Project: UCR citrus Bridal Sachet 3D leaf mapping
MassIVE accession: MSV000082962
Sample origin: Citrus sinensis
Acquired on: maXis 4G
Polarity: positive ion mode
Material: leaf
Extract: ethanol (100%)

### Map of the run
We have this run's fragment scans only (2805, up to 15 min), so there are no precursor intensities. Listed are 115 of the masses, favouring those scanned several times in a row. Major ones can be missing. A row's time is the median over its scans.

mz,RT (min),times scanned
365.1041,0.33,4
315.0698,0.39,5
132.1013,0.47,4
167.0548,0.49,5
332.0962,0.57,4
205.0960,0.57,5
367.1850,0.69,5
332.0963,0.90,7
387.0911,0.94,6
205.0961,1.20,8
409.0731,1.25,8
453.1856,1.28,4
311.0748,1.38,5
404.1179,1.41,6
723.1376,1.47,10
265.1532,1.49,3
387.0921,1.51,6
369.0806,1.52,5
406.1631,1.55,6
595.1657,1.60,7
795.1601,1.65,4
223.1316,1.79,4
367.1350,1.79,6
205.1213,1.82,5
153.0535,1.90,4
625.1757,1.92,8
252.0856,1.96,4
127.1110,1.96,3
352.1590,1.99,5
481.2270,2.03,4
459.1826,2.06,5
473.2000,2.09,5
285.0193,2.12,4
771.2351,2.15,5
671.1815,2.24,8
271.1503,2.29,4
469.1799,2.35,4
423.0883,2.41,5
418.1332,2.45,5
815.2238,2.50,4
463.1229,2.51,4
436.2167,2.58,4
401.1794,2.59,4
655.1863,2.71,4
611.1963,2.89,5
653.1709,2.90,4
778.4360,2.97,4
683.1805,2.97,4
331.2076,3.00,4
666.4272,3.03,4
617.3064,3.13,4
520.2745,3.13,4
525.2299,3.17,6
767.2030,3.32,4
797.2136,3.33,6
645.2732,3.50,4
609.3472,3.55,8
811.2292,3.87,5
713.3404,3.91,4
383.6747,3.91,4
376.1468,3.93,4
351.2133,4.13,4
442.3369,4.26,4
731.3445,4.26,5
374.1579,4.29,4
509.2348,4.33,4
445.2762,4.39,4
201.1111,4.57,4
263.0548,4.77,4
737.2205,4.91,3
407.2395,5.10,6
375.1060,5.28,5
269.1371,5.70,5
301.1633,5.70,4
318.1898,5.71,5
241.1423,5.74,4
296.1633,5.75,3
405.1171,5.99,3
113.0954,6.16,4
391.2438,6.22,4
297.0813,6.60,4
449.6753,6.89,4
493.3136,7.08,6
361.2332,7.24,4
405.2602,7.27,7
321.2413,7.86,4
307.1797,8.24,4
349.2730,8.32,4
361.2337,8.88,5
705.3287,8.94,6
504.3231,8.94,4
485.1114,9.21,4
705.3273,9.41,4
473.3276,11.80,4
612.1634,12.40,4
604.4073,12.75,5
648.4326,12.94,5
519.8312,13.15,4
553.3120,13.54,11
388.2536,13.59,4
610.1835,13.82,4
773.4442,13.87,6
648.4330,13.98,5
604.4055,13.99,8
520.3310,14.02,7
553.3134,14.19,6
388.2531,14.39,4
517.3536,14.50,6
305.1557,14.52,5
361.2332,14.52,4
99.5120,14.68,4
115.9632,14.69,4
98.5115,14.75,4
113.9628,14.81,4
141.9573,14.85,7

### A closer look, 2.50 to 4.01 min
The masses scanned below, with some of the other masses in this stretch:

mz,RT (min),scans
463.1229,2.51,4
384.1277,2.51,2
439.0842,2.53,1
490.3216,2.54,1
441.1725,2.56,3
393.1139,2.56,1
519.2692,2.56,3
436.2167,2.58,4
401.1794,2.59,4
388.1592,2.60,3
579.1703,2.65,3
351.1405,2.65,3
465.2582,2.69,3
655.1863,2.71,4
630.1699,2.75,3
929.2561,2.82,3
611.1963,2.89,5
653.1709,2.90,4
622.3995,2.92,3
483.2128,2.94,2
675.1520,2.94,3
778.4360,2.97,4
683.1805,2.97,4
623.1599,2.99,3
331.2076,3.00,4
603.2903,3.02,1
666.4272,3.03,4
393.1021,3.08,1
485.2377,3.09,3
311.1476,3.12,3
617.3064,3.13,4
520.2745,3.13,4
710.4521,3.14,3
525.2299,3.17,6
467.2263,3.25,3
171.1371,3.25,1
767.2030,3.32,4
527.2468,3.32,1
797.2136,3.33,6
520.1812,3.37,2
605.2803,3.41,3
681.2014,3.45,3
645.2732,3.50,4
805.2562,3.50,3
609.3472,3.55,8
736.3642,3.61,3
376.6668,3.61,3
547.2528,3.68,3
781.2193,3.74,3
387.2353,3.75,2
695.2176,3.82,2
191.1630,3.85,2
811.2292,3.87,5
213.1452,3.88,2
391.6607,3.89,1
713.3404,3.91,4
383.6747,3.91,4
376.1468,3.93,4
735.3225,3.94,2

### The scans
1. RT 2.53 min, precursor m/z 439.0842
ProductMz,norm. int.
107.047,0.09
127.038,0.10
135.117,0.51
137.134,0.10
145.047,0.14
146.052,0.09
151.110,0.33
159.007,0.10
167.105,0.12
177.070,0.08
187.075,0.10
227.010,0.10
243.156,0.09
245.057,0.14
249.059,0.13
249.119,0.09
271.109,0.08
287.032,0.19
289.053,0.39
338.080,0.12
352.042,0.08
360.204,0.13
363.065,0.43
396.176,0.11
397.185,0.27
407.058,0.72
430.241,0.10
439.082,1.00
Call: Neutral losses: CH4O to 407.058. Small ions: 135.117 C10H15+. Candidate ion formulas, none certain: C17H20NaO12+, score 0.13. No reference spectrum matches.

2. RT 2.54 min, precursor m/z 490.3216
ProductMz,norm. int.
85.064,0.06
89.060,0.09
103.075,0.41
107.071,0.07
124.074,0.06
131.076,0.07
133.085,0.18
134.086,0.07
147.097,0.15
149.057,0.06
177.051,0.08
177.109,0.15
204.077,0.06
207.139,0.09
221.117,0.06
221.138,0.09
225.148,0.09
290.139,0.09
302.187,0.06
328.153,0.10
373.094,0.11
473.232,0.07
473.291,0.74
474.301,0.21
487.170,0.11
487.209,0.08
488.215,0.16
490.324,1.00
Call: Neutral losses: NH3 to 473.291. Small ions: 89.060 C4H9O2+. No confident formula. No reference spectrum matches.

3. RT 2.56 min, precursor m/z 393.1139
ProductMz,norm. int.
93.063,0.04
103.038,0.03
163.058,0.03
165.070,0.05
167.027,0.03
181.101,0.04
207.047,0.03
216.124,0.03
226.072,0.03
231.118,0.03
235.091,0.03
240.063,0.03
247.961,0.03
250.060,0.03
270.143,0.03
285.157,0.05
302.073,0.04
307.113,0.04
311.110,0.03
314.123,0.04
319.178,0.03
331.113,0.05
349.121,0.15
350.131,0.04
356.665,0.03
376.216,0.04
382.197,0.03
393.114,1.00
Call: Composition C17H22NaO9+; not identified further. This ion alone may not settle the call.

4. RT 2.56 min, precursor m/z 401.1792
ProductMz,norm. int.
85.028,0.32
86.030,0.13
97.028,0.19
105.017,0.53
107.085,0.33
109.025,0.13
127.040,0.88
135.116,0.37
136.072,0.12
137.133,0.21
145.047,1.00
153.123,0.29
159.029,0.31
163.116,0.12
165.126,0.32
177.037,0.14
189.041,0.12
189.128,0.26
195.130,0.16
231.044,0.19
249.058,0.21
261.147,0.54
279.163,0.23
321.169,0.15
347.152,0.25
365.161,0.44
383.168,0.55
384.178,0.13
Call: Composition C19H29O9+; not identified further. This scan alone may not settle the call.

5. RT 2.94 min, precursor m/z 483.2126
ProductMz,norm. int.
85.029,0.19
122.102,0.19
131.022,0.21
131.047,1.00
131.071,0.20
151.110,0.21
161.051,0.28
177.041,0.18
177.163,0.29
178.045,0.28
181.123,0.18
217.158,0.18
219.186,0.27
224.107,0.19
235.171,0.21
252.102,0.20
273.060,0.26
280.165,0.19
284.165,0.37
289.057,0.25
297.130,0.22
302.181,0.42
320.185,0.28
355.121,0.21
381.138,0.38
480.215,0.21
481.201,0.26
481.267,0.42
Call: Small ions: 85.029 C4H5O2+. No confident formula. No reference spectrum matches.

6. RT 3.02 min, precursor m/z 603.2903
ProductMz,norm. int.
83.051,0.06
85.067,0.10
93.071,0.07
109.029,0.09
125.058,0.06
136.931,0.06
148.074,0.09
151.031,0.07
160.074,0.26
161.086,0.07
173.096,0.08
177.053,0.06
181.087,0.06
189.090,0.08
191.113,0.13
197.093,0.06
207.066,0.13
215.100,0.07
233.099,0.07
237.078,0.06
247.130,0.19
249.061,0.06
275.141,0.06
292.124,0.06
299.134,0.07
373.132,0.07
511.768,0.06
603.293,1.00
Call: Small ions: 109.029 C6H5O2+. No confident formula. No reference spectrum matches.

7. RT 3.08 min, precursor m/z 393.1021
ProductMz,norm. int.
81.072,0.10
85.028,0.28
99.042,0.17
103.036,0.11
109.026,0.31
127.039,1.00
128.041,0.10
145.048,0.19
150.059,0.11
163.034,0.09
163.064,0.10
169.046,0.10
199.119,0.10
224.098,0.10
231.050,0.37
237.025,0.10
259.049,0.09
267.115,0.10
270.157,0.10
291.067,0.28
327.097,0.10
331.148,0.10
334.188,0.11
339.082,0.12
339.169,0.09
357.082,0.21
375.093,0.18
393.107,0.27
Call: Ion formula probably C15H21O12+. Confidence 0.83.
Peaks:
  375.093: C15H19O11+ loss of H2O
  357.082: C15H17O10+ loss of 2 H2O
  231.050: C9H11O7+
  145.048: C6H9O4+
  127.039: C6H7O3+
  85.028: C4H5O2+

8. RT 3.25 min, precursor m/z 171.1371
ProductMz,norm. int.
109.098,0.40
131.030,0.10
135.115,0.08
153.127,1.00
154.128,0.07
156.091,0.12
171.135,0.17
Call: Ion C10H19O2+, likely [M+H]+ of C10H18O2; structure open. This scan alone may not settle the call. Confidence 0.87.
Peaks:
  153.127: C10H17O+ loss of H2O
  135.115: C10H15+ loss of 2 H2O
Candidates for C10H18O2 [M+H]+, with the chance of each:
  delta-Decalactone, CCCCCC1CCCC(=O)O1 19%
  Citronellic acid, CC(C)=CCCC(C)CC(=O)O 8%
  not listed 73%

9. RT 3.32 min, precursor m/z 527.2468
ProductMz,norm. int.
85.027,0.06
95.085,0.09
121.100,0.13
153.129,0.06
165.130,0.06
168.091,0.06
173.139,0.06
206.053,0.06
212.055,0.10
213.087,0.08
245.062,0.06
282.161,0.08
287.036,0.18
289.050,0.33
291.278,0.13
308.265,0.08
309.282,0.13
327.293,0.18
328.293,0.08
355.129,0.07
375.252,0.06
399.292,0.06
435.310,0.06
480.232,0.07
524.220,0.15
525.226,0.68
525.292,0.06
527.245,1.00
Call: Small ions: 121.100 C9H13+, 95.085 C7H11+. No confident formula. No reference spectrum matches.

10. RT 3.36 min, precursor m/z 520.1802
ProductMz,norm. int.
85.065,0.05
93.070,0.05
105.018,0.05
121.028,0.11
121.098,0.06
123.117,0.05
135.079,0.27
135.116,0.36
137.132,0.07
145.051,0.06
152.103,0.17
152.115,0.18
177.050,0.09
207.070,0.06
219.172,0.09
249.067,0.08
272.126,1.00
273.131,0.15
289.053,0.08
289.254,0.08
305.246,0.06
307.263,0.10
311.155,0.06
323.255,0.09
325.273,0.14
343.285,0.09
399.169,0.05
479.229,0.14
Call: Ion formula probably C25H30NO11+. Confidence 0.60.
Peaks:
  289.053: C11H13O9+
  272.126: C16H18NO3+
  219.172: C15H23O+
  137.132: C10H17+
  135.116: C10H15+
  135.079: C9H11O+
  123.117: C9H15+
  121.028: C7H5O2+
  105.018: C3H5O4+
  93.070: C7H9+
  85.065: C5H9O+

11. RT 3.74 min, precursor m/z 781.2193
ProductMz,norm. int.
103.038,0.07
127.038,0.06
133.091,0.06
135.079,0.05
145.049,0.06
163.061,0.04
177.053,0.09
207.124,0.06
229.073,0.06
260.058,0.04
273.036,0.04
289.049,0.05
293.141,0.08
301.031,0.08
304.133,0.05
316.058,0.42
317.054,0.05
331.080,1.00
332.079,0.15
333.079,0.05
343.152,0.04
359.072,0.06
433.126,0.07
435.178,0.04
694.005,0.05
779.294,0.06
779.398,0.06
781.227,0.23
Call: Ion formula probably C35H41O20+. Confidence 0.58.
Peaks:
  435.178: C26H27O6+
  433.126: C25H21O7+
  359.072: C18H15O8+
  343.152: C20H23O5+
  333.079: C13H17O10+
  331.080: C17H15O7+
  301.031: C15H9O7+
  273.036: C14H9O6+
  177.053: C10H9O3+
  145.049: C6H9O4+
  135.079: C9H11O+
  127.038: C6H7O3+
  103.038: C4H7O3+

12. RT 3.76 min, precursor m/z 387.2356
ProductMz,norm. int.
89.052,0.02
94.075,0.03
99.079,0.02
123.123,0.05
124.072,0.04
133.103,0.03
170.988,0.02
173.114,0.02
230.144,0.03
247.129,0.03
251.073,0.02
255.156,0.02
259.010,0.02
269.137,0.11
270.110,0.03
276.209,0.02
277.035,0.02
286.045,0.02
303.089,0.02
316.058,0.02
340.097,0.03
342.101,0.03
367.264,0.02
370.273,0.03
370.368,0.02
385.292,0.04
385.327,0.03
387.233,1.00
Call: No confident formula. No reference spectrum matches.

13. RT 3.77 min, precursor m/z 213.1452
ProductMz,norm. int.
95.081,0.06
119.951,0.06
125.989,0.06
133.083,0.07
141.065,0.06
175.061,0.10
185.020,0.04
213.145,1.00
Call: Ion formula probably C10H22NaO3+. This ion alone may not settle the call.

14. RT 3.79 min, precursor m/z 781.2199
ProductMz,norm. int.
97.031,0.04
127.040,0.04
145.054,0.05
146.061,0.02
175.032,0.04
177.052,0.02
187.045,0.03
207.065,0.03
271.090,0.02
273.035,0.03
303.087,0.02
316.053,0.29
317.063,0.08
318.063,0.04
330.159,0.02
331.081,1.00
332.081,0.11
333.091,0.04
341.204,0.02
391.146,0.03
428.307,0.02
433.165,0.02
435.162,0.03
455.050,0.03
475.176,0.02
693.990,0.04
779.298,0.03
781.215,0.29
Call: Ion formula probably C35H41O20+. Confidence 0.82.
Peaks:
  781.215: C35H41O20+ (precursor)
  333.091: C24H13O2+
  331.081: C17H15O7+
  317.063: C16H13O7+

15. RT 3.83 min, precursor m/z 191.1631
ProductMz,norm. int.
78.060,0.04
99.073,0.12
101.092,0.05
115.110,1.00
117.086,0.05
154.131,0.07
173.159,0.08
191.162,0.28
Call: Ion C10H23O3+, likely [M+H]+ of C10H22O3; structure open. This scan alone may not settle the call. Confidence 0.80.
Peaks:
  191.162: C10H23O3+ (precursor)
  115.110: C7H15O+ loss of C3H8O2

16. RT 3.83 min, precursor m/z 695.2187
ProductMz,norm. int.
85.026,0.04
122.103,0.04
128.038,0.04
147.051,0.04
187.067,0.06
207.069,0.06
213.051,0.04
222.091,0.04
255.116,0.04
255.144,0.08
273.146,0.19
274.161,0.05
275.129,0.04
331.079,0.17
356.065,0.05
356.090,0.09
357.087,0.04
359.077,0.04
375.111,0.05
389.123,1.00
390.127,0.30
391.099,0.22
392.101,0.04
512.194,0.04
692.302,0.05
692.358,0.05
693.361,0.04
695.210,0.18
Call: Ion formula probably C32H39O17+. Confidence 0.58.
Peaks:
  695.210: C32H39O17+ (precursor)
  391.099: C19H19O9+
  389.123: C20H21O8+
  375.111: C12H23O13+
  331.079: C17H15O7+
  273.146: C17H21O3+
  255.144: C10H23O7+
  255.116: C20H15+

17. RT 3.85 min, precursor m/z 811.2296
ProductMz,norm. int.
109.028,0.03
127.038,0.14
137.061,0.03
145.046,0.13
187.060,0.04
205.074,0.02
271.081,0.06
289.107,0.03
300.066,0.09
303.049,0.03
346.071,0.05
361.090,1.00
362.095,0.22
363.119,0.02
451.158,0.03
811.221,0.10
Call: Ion formula probably C36H43O21+. Confidence 0.80.
Peaks:
  811.221: C36H43O21+ (precursor)
  361.090: C18H17O8+
  271.081: C12H15O7+
  187.060: C8H11O5+
  127.038: C6H7O3+

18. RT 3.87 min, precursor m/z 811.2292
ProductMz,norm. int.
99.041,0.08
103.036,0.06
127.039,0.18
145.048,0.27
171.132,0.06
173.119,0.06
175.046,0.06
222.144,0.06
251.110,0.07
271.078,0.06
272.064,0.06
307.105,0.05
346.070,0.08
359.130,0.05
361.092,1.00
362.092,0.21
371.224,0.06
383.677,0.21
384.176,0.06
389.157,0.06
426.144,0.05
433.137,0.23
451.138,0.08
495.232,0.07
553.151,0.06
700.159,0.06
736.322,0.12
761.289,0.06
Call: Ion formula probably C36H43O21+. Confidence 0.63.
Peaks:
  553.151: C25H29O14+
  495.232: C29H35O7+
  451.138: C25H23O8+
  389.157: C21H25O7+
  361.092: C18H17O8+
  359.130: C16H23O9+
  271.078: C12H15O7+
  251.110: C10H19O7+
  145.048: C6H9O4+
  127.039: C6H7O3+

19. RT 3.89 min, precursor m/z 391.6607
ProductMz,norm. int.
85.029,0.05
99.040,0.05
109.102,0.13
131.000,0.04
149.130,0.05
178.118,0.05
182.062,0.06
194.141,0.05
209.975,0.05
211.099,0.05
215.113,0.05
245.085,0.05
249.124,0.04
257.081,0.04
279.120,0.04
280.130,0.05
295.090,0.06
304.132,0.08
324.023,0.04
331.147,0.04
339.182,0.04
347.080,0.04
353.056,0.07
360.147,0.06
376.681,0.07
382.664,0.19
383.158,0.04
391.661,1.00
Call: Small ions: 109.102 C8H13+, 85.029 C4H5O2+. No confident formula. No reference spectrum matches.

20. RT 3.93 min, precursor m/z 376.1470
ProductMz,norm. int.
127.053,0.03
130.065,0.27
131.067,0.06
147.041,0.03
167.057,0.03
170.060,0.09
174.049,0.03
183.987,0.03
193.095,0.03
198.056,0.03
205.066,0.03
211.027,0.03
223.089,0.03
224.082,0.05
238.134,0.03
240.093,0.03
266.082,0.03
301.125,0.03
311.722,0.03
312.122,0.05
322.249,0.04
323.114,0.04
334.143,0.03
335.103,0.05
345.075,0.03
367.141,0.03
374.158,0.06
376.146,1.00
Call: Small ions: 130.065 C9H8N+, 127.053 C10H7+. No confident formula. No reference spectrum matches.

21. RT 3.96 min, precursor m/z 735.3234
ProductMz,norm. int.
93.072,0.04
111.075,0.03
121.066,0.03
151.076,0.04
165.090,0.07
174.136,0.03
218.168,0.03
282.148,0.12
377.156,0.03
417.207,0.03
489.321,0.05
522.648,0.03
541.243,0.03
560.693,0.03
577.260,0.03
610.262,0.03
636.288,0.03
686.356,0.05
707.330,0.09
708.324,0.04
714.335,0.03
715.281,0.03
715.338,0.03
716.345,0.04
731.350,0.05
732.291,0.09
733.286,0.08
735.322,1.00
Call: Ion formula probably C37H44N8NaO7+. This scan alone may not settle the call.

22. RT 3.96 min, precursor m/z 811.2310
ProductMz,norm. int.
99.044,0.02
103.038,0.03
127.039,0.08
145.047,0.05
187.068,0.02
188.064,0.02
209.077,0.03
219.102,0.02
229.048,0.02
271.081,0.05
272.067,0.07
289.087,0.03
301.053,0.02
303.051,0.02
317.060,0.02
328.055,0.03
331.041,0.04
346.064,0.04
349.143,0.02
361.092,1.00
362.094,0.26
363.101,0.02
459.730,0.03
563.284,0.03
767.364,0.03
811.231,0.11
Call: Ion formula probably C36H43O21+. Confidence 0.80.
Peaks:
  811.231: C36H43O21+ (precursor)
  361.092: C18H17O8+
  271.081: C12H15O7+
  127.039: C6H7O3+

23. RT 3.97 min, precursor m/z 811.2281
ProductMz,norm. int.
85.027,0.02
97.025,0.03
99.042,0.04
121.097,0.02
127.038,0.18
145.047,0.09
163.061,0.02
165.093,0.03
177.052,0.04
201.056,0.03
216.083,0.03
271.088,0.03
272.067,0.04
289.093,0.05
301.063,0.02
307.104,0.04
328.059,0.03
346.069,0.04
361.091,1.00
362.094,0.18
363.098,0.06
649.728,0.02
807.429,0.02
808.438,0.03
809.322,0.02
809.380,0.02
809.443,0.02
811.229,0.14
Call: Ion formula probably C36H43O21+. Confidence 0.80.
Peaks:
  811.229: C36H43O21+ (precursor)
  361.091: C18H17O8+
  177.052: C10H9O3+
  127.038: C6H7O3+

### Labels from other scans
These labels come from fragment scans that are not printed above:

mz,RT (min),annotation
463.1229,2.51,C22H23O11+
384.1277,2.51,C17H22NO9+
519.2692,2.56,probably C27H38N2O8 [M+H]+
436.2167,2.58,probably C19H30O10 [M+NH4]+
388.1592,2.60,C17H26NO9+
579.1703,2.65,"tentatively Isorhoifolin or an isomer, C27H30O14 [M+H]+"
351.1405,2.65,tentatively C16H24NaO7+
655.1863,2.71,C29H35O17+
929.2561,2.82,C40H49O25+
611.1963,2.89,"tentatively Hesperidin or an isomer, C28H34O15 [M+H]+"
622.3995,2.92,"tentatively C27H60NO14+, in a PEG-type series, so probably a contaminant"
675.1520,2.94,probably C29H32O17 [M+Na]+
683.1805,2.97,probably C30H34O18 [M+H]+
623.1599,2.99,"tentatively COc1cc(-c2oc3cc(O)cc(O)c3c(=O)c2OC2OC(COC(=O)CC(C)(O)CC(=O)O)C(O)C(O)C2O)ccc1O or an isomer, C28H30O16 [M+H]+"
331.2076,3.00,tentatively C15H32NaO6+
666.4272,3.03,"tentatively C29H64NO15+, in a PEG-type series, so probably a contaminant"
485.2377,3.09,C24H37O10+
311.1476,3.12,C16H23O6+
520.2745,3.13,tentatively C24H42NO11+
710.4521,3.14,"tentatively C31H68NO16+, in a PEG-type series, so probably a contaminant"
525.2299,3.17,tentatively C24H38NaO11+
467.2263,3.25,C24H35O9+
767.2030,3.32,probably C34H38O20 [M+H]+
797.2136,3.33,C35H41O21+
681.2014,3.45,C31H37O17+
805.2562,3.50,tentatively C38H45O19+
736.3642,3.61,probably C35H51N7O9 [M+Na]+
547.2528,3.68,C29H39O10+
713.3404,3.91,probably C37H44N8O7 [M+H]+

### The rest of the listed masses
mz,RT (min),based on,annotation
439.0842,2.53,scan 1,not assigned
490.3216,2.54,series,"likely an ethoxylated polymer, one of a series with steps of C2H4O"
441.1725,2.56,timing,probably [M+Na]+ of the molecule that gives 436.2167 (C19H30O10)
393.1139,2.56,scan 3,probably C17H22NaO9+
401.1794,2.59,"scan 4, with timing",probably [M+H-H2O]+ of the molecule that gives 436.2167 (C19H30O10)
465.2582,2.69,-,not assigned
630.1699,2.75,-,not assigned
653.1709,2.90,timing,probably [M+H]+ of the molecule that gives 675.1520 (C29H32O17)
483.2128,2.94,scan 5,not assigned
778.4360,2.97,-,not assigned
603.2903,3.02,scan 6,not assigned
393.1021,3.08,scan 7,tentatively C15H21O12+
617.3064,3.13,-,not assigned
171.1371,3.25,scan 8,probably C10H18O2 [M+H]+
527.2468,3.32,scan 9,not assigned
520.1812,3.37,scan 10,tentatively C25H30NO11+
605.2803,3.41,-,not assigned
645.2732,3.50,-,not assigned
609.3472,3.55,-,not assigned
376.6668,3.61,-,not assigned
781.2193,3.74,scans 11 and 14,tentatively C35H41O20+
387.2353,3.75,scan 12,not assigned
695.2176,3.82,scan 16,tentatively C32H39O17+
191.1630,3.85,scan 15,probably C10H22O3 [M+H]+
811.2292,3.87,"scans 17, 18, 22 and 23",tentatively C36H43O21+
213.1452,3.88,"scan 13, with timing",probably [M+Na]+ of the molecule that gives 191.1630 (C10H22O3)
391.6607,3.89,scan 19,not assigned
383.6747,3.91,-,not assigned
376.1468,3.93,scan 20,not assigned
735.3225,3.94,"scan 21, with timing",probably [M+Na]+ of the molecule that gives 713.3404 (C37H44N8O7)

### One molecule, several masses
- At 2.58 min, 3 masses probably come from one molecule, C19H30O10: 436.2167 [M+NH4]+, 441.1725 [M+Na]+ and 401.1794 [M+H-H2O]+.
- At 2.94 min, 2 masses probably come from one molecule, C29H32O17: 675.1520 [M+Na]+ and 653.1709 [M+H]+.
- At 3.85 min, 2 masses probably come from one molecule, C10H22O3: 191.1630 [M+H]+ and 213.1452 [M+Na]+.
- At 3.91 min, 2 masses probably come from one molecule, C37H44N8O7: 713.3404 [M+H]+ and 735.3225 [M+Na]+.